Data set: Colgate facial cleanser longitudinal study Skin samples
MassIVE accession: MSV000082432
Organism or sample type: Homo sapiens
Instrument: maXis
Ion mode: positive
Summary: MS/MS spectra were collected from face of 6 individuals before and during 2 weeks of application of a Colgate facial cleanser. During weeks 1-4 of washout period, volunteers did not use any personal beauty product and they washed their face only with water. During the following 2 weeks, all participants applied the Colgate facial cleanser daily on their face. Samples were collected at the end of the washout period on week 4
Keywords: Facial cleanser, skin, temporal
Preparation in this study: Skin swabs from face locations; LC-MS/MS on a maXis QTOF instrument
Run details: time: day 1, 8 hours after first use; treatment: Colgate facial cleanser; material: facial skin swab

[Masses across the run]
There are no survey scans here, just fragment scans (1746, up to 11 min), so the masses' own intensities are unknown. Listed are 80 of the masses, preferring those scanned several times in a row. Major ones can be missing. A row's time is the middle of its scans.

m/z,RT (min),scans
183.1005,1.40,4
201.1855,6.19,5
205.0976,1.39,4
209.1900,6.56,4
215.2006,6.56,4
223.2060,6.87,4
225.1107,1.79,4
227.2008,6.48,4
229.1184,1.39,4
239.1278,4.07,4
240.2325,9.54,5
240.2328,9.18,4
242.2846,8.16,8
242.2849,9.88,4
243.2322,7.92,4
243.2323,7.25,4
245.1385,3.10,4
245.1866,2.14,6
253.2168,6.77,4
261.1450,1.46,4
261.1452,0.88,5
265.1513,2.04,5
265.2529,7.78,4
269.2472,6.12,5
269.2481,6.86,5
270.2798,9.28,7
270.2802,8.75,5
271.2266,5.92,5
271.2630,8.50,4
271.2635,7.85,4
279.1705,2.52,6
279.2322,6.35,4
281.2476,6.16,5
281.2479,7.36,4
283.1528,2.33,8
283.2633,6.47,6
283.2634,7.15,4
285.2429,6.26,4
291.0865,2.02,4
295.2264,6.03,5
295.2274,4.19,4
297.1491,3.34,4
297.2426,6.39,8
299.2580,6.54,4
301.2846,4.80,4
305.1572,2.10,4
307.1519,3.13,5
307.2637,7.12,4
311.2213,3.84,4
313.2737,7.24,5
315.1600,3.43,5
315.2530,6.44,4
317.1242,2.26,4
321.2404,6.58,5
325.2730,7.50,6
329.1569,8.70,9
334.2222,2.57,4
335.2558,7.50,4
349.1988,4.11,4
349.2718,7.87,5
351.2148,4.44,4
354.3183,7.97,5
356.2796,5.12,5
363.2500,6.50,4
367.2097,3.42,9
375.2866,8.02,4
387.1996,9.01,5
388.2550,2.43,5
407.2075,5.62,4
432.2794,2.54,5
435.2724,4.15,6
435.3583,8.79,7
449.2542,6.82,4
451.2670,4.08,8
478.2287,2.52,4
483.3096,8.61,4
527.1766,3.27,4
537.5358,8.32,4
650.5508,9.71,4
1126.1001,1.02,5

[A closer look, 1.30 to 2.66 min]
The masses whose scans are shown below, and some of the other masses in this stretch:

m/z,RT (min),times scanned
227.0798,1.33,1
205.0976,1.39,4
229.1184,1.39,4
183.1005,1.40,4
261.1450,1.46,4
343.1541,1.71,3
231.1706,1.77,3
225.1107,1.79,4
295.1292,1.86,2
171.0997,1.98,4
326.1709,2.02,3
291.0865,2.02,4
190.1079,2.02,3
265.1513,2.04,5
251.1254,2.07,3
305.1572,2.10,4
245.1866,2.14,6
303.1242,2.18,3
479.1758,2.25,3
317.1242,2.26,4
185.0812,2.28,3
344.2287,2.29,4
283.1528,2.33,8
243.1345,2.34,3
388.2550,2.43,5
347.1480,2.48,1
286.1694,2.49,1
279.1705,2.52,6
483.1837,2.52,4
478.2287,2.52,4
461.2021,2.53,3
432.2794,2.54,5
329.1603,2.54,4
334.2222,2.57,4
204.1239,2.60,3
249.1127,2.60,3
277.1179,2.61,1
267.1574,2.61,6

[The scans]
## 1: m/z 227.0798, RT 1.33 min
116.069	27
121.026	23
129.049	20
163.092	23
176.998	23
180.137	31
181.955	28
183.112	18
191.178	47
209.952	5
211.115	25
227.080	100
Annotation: The ion is C11H12N2NaO2+. Another ion of the same compound would help confirm this. Much of the strong signal is not assigned to this ion.

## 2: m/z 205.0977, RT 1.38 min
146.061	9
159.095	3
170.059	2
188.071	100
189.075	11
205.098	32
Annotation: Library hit: Tryptophan; C11H12N2O2; [M+H]+; NC(Cc1c[nH]c2ccccc12)C(=O)O. Ambiguous: O=C(O)CNCc1c[nH]c2ccccc12 fits too.
Peak formulas, by exact mass: 146.061 = C9H8NO+ (loss of C2H5NO); 188.071 = C11H10NO2+ (loss of NH3); 205.098 = C11H13N2O2+ (precursor)

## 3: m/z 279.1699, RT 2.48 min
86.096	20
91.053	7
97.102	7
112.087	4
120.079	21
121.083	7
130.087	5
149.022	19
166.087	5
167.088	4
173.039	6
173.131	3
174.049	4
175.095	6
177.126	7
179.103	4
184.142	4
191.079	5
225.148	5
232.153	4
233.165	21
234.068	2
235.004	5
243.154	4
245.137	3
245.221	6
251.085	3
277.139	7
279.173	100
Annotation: C15H23N2O3+; most likely C15H22N2O3 as [M+H]+. No structure assigned.

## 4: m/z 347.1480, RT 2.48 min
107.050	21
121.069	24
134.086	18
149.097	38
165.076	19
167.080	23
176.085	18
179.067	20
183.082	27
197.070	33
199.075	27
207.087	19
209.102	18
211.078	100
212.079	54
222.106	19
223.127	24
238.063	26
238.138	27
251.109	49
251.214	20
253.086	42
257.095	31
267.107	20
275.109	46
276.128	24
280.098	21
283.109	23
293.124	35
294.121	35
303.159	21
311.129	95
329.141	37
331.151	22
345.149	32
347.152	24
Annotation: C19H23O6+; most likely C19H22O6 as [M+H]+. No structure assigned.
Peak formulas, by exact mass: 107.050 = C7H7O+; 149.097 = C10H13O+; 165.076 = C6H13O5+; 183.082 = C13H11O+; 199.075 = C13H11O2+; 207.087 = C8H15O6+; 209.102 = C8H17O6+; 211.078 = C14H11O2+; 251.109 = C17H15O2+; 253.086 = C16H13O3+; 257.095 = C19H13O+; 275.109 = C19H15O2+; 303.159 = C18H23O4+ (loss of CO2); 311.129 = C19H19O4+ (loss of 2 H2O); 329.141 = C19H21O5+ (loss of H2O)
Candidates for C19H22O6 [M+H]+, with the chance of each: Oc1ccc2cc1-c1cc(ccc1O)CC(O)C(O)CC(O)C(O)C2 0.07; Oc1ccc2cc1-c1cc(ccc1O)CC(O)C(O)C(O)CC(O)C2 0.04; something else 0.89

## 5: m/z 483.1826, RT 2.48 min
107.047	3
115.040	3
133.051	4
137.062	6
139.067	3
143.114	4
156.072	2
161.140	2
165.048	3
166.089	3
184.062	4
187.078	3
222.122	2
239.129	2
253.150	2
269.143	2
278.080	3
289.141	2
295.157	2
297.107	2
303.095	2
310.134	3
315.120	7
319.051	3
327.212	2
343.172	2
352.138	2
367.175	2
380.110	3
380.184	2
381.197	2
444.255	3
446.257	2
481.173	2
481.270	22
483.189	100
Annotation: The ion is C21H32NaO11+. Another ion of the same compound would help confirm this.

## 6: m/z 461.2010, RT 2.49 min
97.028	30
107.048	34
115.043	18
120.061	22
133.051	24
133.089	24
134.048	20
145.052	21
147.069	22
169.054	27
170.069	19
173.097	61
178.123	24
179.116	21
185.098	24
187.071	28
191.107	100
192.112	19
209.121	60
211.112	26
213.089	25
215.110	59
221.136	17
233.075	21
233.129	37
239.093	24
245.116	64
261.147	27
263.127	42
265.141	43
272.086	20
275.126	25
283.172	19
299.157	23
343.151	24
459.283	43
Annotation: The ion is C21H33O11+. A better scan would help confirm this. Much of the strong signal is not assigned to this ion.

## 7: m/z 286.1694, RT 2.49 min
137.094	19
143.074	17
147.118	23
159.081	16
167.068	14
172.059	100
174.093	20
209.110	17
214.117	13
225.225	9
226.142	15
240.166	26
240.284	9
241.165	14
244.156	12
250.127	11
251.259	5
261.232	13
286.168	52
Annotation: Precursor loses CH2O2 to 240.166. By mass alone: 147.118 C11H15+.

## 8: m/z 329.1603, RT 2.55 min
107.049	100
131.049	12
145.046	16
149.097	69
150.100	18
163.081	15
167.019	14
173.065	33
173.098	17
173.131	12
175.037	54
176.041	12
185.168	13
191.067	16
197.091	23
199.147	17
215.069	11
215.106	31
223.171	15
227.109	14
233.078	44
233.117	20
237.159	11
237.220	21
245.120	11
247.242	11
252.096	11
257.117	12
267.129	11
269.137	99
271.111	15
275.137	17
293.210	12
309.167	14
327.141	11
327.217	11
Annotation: Tentative composition C16H25O7+. A better scan would help confirm this.

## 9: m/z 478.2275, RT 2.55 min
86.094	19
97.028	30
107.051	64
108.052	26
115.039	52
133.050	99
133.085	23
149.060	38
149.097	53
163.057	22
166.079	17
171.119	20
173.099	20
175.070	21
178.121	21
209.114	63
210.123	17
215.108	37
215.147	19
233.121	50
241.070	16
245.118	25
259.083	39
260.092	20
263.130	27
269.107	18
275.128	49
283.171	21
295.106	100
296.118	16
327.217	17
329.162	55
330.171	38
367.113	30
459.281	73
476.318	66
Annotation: The ion is C21H36NO11+.
Peak formulas, by exact mass: 97.028 = C5H5O2+; 115.039 = C5H7O3+; 133.050 = C5H9O4+; 133.085 = C6H13O3+; 149.060 = C9H9O2+; 149.097 = C10H13O+; 215.108 = C14H15O2+; 241.070 = C11H13O6+; 245.118 = C15H17O3+; 259.083 = C11H15O7+; 260.092 = C14H14NO4+; 283.171 = C19H23O2+; 327.217 = C18H31O5+; 329.162 = C16H25O7+; 330.171 = C19H24NO4+

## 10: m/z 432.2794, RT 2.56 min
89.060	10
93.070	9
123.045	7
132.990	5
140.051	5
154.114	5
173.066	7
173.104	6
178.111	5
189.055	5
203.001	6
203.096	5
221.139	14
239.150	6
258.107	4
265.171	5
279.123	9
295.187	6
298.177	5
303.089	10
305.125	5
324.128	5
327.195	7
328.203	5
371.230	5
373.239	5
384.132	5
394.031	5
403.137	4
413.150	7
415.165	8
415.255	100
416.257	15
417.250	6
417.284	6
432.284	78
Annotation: Tentative composition C18H42NO10+. Another ion of the same compound would help confirm this.
Peak formulas, by exact mass: 89.060 = C4H9O2+; 93.070 = C7H9+; 123.045 = C7H7O2+; 189.055 = C11H9O3+; 221.139 = C10H21O5+; 239.150 = C10H23O6+; 371.230 = C16H35O9+ (loss of C2H7NO); 415.255 = C18H39O10+ (loss of NH3); 432.284 = C18H42NO10+ (precursor)

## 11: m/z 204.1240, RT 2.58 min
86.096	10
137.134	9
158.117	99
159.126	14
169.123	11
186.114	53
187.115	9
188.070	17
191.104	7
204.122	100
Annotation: The ion is C9H18NO4+. Class: Carboxylic acids and derivatives.
Peak formulas, by exact mass: 86.096 = C5H12N+; 158.117 = C8H16NO2+ (loss of CH2O2); 186.114 = C9H16NO3+ (loss of H2O); 204.122 = C9H18NO4+ (precursor)

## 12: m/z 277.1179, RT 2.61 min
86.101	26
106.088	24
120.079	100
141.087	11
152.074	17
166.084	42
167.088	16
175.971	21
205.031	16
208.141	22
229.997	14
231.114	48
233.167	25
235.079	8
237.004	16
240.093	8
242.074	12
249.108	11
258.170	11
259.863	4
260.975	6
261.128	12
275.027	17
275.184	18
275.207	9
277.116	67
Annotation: Precursor loses CH2O2 to 231.114. By mass alone: 106.088 C4H12NO2+.

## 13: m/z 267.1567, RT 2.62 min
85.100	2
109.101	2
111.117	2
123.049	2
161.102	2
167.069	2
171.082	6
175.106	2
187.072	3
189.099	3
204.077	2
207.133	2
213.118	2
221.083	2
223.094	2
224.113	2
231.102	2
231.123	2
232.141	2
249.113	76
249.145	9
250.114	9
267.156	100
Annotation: The ion is C13H24NaO4+.

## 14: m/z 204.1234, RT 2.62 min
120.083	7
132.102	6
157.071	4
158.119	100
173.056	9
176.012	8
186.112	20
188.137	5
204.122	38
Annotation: The ion is C9H18NO4+. Class: Carboxylic acids and derivatives.
Peak formulas, by exact mass: 132.102 = C6H14NO2+ (loss of C3H4O2); 158.119 = C8H16NO2+ (loss of CH2O2); 186.112 = C9H16NO3+ (loss of H2O); 204.122 = C9H18NO4+ (precursor)

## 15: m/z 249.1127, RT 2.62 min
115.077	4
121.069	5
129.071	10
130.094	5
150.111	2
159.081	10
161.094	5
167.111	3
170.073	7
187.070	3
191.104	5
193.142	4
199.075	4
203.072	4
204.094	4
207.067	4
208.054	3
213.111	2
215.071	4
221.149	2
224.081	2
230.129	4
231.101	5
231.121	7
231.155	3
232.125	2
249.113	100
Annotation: Tentative composition C14H17O4+.

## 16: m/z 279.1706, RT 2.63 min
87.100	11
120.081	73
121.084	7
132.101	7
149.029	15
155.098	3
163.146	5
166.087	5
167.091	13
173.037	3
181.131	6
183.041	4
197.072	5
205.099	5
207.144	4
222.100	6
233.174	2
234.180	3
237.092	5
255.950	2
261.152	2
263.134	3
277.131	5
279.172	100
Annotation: C15H23N2O3+; most likely C15H22N2O3 as [M+H]+. No structure assigned.
Peak formulas, by exact mass: 120.081 = C8H10N+; 163.146 = C7H19N2O2+; 166.087 = C9H12NO2+; 205.099 = C11H13N2O2+ (loss of C4H10O); 279.172 = C15H23N2O3+ (precursor)

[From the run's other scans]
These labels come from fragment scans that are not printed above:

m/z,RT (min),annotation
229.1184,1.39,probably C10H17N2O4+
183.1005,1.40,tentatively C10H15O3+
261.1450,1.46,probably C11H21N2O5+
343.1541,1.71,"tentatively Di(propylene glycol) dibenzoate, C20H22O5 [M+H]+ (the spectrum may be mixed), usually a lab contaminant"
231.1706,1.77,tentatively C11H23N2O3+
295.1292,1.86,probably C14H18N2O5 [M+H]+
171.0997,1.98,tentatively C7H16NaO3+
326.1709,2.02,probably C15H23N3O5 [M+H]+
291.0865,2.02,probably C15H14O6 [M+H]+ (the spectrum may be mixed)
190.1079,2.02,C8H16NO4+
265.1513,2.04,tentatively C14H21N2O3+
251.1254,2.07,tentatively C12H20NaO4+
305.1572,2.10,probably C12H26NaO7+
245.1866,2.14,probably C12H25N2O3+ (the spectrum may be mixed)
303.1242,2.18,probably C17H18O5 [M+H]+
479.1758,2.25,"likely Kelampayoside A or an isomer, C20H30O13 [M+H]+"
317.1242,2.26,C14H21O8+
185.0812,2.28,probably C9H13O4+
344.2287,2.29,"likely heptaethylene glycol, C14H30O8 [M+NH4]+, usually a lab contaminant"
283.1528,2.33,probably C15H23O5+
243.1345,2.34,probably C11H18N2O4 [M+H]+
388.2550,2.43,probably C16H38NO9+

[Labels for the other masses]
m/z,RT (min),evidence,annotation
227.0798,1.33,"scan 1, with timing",probably [M+Na]+ of the molecule that gives 205.0976 (putatively Tryptophan or an isomer)
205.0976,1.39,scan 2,"putatively Tryptophan or an isomer, C11H12N2O2 [M+H]+"
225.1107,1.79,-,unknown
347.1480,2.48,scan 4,probably C19H22O6 [M+H]+
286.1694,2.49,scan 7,unknown
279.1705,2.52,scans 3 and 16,probably C15H22N2O3 [M+H]+
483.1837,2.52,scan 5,probably C21H32NaO11+
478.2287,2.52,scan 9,C21H36NO11+
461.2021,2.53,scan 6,probably C21H33O11+ (the spectrum may be mixed)
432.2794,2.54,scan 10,tentatively C18H42NO10+
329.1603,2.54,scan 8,tentatively C16H25O7+
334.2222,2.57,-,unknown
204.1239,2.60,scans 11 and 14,C9H18NO4+
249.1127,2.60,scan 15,tentatively C14H17O4+
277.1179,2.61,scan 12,unknown
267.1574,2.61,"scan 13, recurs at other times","probably C13H24NaO4+ (perhaps background, or a peak's tail)"

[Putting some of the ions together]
- At 1.39 min, 2 masses probably come from one molecule, putatively Tryptophan or an isomer (C11H12N2O2): 205.0976 [M+H]+ and 227.0798 [M+Na]+.